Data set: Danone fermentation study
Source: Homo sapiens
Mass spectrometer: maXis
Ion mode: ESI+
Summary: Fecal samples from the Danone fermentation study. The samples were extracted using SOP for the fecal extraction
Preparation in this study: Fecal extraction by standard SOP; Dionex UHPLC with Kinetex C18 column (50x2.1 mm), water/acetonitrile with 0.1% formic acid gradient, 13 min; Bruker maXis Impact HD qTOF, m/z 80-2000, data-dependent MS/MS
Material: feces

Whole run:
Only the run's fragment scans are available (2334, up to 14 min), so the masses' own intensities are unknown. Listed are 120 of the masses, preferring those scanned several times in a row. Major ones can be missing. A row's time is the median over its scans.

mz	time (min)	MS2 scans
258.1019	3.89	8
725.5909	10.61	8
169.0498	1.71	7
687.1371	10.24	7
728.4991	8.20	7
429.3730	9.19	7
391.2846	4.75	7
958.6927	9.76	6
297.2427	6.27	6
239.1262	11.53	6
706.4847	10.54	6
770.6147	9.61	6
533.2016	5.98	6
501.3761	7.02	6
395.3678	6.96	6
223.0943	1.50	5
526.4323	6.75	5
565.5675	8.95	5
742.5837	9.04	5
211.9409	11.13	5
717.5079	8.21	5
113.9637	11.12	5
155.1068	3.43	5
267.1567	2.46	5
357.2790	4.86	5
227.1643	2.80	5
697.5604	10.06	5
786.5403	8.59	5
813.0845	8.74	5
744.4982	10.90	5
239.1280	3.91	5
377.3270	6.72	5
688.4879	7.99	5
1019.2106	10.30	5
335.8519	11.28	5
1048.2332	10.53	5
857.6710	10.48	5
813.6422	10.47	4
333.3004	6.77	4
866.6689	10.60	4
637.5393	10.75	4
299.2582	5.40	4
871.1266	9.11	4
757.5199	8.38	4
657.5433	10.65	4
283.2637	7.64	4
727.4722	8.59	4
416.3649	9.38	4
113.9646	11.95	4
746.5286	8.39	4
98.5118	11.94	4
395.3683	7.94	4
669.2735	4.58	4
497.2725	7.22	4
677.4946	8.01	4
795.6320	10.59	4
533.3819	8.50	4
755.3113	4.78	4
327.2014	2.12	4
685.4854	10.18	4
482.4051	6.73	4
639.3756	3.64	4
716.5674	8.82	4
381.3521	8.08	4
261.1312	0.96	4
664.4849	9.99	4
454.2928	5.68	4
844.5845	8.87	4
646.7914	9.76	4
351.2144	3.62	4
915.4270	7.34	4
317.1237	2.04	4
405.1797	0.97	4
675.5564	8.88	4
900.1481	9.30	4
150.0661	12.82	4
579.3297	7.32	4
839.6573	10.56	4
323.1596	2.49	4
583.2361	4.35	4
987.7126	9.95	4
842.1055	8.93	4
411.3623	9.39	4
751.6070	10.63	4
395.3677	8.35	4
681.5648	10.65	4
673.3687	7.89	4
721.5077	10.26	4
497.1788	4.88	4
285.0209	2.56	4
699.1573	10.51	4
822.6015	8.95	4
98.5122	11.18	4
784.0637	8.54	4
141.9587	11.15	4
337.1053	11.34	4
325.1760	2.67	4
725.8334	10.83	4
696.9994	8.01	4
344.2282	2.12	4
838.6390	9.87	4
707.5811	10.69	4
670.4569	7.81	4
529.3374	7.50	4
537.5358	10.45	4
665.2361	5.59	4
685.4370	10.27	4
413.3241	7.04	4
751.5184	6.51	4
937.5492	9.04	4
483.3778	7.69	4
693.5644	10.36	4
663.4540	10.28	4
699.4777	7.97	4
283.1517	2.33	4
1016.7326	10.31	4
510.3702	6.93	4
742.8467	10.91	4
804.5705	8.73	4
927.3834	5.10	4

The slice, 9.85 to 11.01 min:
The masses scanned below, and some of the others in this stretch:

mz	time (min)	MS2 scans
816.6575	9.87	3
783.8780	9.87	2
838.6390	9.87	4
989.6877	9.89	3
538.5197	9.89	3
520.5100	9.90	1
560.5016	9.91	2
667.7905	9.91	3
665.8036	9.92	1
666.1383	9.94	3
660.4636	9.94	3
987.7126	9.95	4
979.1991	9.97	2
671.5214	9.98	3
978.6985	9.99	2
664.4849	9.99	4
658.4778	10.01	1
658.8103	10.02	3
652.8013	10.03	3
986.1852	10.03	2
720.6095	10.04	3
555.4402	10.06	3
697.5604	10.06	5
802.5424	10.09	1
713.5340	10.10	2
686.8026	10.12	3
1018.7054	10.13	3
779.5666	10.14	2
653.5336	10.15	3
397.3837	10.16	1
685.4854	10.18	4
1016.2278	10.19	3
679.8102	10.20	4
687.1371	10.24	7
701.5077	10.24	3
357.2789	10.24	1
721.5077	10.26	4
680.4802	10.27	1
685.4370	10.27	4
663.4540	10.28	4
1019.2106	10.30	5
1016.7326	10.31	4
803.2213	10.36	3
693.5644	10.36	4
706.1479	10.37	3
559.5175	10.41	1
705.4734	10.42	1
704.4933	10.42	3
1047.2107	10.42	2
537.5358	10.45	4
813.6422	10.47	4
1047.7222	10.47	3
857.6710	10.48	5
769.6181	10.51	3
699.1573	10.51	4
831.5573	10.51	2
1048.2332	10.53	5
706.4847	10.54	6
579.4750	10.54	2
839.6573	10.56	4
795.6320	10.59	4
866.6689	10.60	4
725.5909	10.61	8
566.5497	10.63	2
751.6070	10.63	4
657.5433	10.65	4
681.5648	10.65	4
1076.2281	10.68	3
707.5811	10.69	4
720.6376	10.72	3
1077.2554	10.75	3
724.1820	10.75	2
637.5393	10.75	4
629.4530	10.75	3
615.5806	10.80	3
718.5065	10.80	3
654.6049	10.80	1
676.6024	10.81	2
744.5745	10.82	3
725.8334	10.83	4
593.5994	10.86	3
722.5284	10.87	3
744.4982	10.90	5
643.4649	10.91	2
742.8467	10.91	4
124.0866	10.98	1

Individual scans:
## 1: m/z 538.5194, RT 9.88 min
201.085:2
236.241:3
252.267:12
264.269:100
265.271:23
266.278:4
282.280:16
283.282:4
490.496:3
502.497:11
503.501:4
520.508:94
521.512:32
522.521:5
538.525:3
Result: Cer 18:1;O2/16:0, C34H67NO3, [M+H]+; ceramide by its class-specific fragments.
Peaks:
  264.269 C18H34N+
  282.280 C18H36NO+
  502.497 C34H64NO+ loss of 2 H2O
  520.508 C34H66NO2+ loss of H2O
  538.525 precursor

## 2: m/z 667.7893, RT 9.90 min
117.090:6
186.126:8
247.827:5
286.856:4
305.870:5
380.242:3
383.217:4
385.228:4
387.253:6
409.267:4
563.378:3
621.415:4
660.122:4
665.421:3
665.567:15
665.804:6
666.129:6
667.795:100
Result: Reads as inorganic or metal-containing ion. This scan alone may not settle the call. (p = 0.77)

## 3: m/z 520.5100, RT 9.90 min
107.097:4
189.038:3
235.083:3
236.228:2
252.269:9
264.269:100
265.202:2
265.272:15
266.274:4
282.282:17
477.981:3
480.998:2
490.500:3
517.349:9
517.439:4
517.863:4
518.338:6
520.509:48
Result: Comes out with scan 1, and together they fit one molecule, C34H67NO3, as [M+H]+ there and [M+H-H2O]+ here. That would make the ion C34H66NO2+.
Peaks:
  252.269 C17H34N+
  264.269 C18H34N+
  520.509 precursor

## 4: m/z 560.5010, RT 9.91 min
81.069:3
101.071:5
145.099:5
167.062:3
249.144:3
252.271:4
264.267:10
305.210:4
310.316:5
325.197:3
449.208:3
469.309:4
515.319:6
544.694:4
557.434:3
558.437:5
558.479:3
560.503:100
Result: Appears at about the same time as scan 1, and together they fit one molecule, C34H67NO3, as [M+H]+ there and [M+Na]+ here. Without that clue: Tentative composition C36H66NO3+. This scan alone may not settle the call.

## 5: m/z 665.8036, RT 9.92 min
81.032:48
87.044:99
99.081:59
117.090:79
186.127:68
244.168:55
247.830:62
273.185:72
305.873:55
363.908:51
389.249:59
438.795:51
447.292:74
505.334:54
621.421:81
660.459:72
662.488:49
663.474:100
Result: Reads as inorganic or metal-containing ion. This scan alone may not settle the call. (p = 0.76)

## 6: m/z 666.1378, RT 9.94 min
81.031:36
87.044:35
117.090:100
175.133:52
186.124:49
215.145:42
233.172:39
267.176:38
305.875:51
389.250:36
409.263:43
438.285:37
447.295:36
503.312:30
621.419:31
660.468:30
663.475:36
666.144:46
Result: Reads as inorganic or metal-containing ion. This scan alone may not settle the call. (p = 0.60)

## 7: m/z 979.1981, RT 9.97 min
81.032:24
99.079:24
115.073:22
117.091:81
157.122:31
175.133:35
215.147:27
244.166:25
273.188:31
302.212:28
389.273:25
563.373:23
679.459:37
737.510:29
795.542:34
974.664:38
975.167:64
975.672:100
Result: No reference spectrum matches. No confident formula. Fragments with one fitting formula: 157.122 C9H17O2+, 117.091 C6H13O2+.

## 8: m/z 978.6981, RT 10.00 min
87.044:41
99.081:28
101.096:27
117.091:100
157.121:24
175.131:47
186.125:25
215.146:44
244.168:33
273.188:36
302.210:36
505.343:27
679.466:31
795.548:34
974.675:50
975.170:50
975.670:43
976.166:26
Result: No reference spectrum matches. No confident formula. Fragments with one fitting formula: 117.091 C6H13O2+, 101.096 C6H13O+, 87.044 C4H7O2+.

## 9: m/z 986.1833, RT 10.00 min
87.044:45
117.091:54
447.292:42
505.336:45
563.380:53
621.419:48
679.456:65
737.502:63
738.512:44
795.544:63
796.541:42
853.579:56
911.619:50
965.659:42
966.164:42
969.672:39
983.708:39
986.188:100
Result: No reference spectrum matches. No confident formula. Fragments with one fitting formula: 117.091 C6H13O2+, 87.044 C4H7O2+.

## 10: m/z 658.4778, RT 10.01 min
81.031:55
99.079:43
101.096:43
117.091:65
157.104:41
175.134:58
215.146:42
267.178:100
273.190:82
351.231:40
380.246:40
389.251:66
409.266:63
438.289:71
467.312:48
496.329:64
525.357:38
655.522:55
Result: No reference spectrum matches. No confident formula. Fragments with one fitting formula: 117.091 C6H13O2+, 101.096 C6H13O+.

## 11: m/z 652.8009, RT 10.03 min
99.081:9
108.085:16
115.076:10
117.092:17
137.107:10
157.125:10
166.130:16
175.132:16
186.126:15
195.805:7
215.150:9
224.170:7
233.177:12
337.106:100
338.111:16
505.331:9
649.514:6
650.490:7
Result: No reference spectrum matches. No confident formula. Fragments with one fitting formula: 137.107 C8H13N2+, 117.092 C6H13O2+, 115.076 C6H11O2+, 99.081 C6H11O+.

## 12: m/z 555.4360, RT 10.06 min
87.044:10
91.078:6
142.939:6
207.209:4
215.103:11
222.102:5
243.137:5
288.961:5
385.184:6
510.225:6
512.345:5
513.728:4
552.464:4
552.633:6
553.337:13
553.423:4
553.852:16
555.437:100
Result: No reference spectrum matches. No confident formula. Fragments with one fitting formula: 87.044 C4H7O2+.

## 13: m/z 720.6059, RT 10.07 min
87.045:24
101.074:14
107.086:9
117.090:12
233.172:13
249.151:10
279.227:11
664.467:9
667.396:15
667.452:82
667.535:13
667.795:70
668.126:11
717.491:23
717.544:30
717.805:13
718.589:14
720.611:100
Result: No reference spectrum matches. No confident formula. Fragments with one fitting formula: 107.086 C8H11+, 87.045 C4H7O2+.

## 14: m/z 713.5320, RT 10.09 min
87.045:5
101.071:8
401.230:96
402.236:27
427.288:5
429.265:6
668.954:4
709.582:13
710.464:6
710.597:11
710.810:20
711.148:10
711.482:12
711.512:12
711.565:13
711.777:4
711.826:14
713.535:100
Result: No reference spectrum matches. No confident formula. Fragments with one fitting formula: 101.071 C4H9N2O+, 87.045 C4H7O2+.

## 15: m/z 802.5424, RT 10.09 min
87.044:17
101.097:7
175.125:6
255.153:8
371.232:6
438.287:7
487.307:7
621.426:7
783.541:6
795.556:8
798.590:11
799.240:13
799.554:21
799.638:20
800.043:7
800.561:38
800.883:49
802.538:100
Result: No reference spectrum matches. No confident formula. Fragments with one fitting formula: 101.097 C6H13O+, 87.044 C4H7O2+.

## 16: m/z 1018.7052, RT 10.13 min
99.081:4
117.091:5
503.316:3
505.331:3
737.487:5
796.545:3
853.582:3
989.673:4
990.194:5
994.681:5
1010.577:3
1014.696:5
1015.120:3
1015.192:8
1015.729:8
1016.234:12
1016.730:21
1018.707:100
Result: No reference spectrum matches. No confident formula. Fragments with one fitting formula: 117.091 C6H13O2+, 99.081 C6H11O+.

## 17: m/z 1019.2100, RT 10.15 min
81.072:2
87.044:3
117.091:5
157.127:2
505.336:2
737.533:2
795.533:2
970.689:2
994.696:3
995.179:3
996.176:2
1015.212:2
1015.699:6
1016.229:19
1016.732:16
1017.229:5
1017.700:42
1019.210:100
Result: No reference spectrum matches. No confident formula. Fragments with one fitting formula: 117.091 C6H13O2+, 87.044 C4H7O2+.

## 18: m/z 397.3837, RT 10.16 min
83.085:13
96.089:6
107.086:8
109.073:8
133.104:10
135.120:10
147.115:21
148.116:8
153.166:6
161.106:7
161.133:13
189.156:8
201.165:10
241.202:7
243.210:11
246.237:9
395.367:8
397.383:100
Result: The ion is C29H49+. This scan alone may not settle the call.

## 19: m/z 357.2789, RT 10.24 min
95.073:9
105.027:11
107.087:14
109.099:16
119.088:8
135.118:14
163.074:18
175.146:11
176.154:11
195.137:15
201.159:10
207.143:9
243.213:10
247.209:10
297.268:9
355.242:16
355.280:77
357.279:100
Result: The ion is C24H37O2+. This scan alone may not settle the call.

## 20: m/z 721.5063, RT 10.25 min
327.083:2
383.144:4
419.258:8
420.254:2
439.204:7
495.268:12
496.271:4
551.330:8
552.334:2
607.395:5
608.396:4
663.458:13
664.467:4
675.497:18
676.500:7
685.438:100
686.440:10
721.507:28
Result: Tentative composition C44H70N2O4P+. Another ion of the same compound would help confirm this. Some main peaks are unassigned, so the spectrum may be mixed.

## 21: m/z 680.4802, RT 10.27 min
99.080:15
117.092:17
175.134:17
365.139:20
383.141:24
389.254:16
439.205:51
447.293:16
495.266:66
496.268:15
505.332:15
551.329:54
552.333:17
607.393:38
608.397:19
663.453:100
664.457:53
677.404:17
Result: Likely Tris(2,4-di-tert-butylphenyl)phosphate, CC(C)(C)c1ccc(OP(=O)(Oc2ccc(C(C)(C)C)cc2C(C)(C)C)Oc2ccc(C(C)(C)C)cc2C(C)(C)C)c(C(C)(C)C)c1 (C42H63O4P, [M+NH4]+). (p = 0.79).
Peaks:
  99.080 C6H11O+
  383.141 C22H24O4P+
  439.205 C26H32O4P+
  495.266 C30H40O4P+ loss of C12H27N
  551.329 C34H48O4P+ loss of C8H19N
  607.393 C38H56O4P+ loss of C4H11N
  663.453 C42H64O4P+ loss of NH3
Possible structures for C42H63O4P [M+NH4]+ (probability):
  Tris(2,4-di-tert-butylphenyl)phosphate, CC(C)(C)c1ccc(OP(=O)(Oc2ccc(C(C)(C)C)cc2C(C)(C)C)Oc2ccc(C(C)(C)C)cc2C(C)(C)C)c(C(C)(C)C)c1, p=79%
  not listed, p=21%

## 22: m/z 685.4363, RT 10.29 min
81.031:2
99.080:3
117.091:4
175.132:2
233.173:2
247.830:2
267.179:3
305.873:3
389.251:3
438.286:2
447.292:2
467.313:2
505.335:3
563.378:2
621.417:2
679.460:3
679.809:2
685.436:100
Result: Appears at about the same time as scan 21, and together they fit one molecule, C42H63O4P, as [M+NH4]+ there and [M+Na]+ here. The ion is then C42H63NaO4P+.

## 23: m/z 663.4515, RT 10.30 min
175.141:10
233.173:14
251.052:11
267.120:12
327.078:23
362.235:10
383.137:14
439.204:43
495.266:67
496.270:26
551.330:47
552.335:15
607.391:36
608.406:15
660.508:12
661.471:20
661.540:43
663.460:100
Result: Comes out with scan 21, and the two masses fit one molecule, C42H63O4P, as [M+NH4]+ there and [M+H]+ here. From this scan alone: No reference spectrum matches. No confident formula. Losses from the precursor: C4H8 to 607.391.

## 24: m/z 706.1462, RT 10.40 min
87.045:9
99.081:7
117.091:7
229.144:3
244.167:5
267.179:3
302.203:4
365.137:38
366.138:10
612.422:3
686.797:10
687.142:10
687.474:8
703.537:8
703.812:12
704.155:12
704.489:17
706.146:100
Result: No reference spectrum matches. No confident formula. Fragments with one fitting formula: 117.091 C6H13O2+, 99.081 C6H11O+.

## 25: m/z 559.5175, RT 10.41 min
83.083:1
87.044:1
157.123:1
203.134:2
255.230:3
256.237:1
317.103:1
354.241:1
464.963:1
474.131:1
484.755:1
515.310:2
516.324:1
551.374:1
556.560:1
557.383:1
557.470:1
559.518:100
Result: The ion is C34H68N2NaO2+. Another ion of the same compound would help confirm this.

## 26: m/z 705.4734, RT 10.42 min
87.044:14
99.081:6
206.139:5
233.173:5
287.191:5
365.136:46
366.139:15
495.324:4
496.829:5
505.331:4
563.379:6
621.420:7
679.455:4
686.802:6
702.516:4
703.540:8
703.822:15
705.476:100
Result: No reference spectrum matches. No confident formula. Fragments with one fitting formula: 99.081 C6H11O+, 87.044 C4H7O2+.

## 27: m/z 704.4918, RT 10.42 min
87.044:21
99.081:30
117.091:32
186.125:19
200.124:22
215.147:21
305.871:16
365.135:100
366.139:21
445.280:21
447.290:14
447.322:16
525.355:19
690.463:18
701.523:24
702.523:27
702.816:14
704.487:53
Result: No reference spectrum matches. No confident formula. Fragments with one fitting formula: 99.081 C6H11O+, 87.044 C4H7O2+.

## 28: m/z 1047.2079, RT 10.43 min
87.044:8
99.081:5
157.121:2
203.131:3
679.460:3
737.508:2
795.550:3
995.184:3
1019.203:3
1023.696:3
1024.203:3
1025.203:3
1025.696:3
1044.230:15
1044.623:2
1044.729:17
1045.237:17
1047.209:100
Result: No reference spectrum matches. No confident formula. Fragments with one fitting formula: 99.081 C6H11O+, 87.044 C4H7O2+.

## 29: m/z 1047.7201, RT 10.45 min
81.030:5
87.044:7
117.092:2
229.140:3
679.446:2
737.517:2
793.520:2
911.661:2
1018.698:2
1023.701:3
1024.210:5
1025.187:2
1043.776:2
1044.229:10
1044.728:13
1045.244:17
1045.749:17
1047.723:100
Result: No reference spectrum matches. No confident formula. Fragments with one fitting formula: 117.092 C6H13O2+, 87.044 C4H7O2+.

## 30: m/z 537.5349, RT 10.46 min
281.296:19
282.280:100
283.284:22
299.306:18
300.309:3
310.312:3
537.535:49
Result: [M+H]+ of C34H68N2O2; a weak lead is N-[2-(hexadecanoylamino)ethyl]hexadecanamide, CCCCCCCCCCCCCCCC(=O)NCCNC(=O)CCCCCCCCCCCCCCC or something close to it. (p = 0.68). Class: Fatty Acyls.
Peaks:
  281.296 C18H37N2+
  282.280 C18H36NO+
  299.306 C18H39N2O+
  537.535 precursor

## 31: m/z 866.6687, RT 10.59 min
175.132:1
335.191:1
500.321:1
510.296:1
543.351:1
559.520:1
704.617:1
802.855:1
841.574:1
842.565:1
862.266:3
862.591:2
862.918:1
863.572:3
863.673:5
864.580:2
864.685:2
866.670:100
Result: Tentative composition C48H93NNaO10+. Another ion of the same compound would help confirm this.

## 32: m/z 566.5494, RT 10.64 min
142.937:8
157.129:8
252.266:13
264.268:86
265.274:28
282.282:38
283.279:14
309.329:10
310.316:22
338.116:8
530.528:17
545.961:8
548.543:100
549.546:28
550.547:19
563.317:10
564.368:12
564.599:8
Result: The ion is C36H72NO3+. This scan alone may not settle the call.

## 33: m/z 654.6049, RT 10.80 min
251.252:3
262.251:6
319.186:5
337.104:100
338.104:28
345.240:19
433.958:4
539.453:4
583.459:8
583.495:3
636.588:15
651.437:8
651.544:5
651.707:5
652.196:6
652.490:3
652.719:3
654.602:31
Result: Tentative composition C40H80NO5+. This scan alone may not settle the call.

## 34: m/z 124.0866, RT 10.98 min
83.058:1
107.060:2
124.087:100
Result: The ion is C6H10N3+. (p = 0.99). Class: Diazines.
Peaks:
  107.060 C6H7N2+ loss of NH3
  124.087 precursor

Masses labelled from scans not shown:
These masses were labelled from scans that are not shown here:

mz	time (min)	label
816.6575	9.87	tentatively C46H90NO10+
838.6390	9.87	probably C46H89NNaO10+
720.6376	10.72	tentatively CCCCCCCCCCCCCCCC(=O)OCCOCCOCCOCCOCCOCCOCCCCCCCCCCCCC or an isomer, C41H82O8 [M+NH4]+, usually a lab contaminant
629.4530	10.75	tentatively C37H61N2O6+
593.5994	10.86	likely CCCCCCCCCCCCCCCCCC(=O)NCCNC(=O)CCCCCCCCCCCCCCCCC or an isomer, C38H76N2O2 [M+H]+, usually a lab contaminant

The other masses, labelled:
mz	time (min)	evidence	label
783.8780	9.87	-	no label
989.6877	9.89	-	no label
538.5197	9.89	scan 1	Cer 18:1;O2/16:0, C34H67NO3 [M+H]+
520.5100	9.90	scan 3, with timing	probably [M+H-H2O]+ of the molecule that gives 538.5197 (Cer 18:1;O2/16:0)
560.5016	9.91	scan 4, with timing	tentatively C36H66NO3+, though it may just be [M+Na]+ of the molecule that gives 538.5197 (Cer 18:1;O2/16:0)
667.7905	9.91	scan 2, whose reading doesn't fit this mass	no label
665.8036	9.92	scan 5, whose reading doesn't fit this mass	no label
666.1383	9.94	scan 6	probably an inorganic or metal-containing ion
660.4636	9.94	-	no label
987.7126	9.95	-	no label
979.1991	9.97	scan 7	no label
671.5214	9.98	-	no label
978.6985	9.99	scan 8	no label
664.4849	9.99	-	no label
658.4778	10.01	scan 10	no label
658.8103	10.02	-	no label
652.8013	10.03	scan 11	no label
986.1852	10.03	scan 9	no label
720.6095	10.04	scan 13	no label
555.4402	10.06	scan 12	no label
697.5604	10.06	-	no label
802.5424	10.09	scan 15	no label
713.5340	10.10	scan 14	no label
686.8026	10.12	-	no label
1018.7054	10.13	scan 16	no label
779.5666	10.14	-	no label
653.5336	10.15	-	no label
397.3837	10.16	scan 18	probably C29H49+
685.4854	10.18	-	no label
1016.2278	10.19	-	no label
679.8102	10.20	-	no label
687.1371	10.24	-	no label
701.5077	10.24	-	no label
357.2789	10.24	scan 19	probably C24H37O2+
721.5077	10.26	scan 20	tentatively C44H70N2O4P+ (the spectrum may be mixed)
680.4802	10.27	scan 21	likely Tris(2,4-di-tert-butylphenyl)phosphate, C42H63O4P [M+NH4]+, usually a lab contaminant
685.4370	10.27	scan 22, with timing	probably [M+Na]+ of the molecule that gives 680.4802 (likely Tris(2,4-di-tert-butylphenyl)phosphate), usually a lab contaminant
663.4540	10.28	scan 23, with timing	probably [M+H]+ of the molecule that gives 680.4802 (likely Tris(2,4-di-tert-butylphenyl)phosphate), usually a lab contaminant
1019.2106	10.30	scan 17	no label
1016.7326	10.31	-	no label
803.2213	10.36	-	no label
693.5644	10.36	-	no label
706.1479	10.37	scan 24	no label
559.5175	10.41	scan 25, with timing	probably [M+Na]+ of the molecule that gives 537.5358 (tentatively N-[2-(hexadecanoylamino)ethyl]hexadecanamide or an isomer), usually a lab contaminant
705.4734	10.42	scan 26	no label
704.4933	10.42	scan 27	no label
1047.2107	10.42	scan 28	no label
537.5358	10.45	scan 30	tentatively N-[2-(hexadecanoylamino)ethyl]hexadecanamide or an isomer, C34H68N2O2 [M+H]+, usually a lab contaminant
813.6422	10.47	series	probably a PEG-type polymer or detergent, one of a series with steps of C2H4O
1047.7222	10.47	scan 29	no label
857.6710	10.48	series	probably a PEG-type polymer or detergent, one of a series with steps of C2H4O
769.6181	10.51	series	probably a PEG-type polymer or detergent, one of a series with steps of C2H4O
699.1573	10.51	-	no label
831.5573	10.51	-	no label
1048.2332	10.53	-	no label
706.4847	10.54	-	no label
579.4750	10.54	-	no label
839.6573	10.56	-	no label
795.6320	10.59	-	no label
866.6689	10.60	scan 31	tentatively C48H93NNaO10+
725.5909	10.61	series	probably a PEG-type polymer or detergent, one of a series with steps of C2H4O
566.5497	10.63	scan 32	probably C36H72NO3+
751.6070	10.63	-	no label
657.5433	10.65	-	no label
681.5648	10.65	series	probably a PEG-type polymer or detergent, one of a series with steps of C2H4O
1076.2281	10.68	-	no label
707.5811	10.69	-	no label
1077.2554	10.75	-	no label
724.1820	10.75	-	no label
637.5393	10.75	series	probably a PEG-type polymer or detergent, one of a series with steps of C2H4O
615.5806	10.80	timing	probably [M+Na]+ of the molecule that gives 593.5994 (C38H76N2O2), usually a lab contaminant
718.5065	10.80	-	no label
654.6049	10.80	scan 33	tentatively C40H80NO5+
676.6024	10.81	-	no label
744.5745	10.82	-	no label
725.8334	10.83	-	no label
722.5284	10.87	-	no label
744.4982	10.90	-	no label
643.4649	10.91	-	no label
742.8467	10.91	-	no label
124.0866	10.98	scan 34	C6H10N3+

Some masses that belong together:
- At 9.89 min, 2 masses probably come from one molecule, Cer 18:1;O2/16:0 (C34H67NO3): 538.5197 [M+H]+ and 520.5100 [M+H-H2O]+.
- At 10.27 min, 3 masses probably come from one molecule, likely Tris(2,4-di-tert-butylphenyl)phosphate (C42H63O4P), usually a lab contaminant: 680.4802 [M+NH4]+, 663.4540 [M+H]+ and 685.4370 [M+Na]+.
- At 10.45 min, 2 masses probably come from one molecule, tentatively N-[2-(hexadecanoylamino)ethyl]hexadecanamide or an isomer (C34H68N2O2), usually a lab contaminant: 537.5358 [M+H]+ and 559.5175 [M+Na]+.
- At 10.86 min, 2 masses probably come from one molecule, likely CCCCCCCCCCCCCCCCCC(=O)NCCNC(=O)CCCCCCCCCCCCCCCCC or an isomer (C38H76N2O2), usually a lab contaminant: 593.5994 [M+H]+ and 615.5806 [M+Na]+.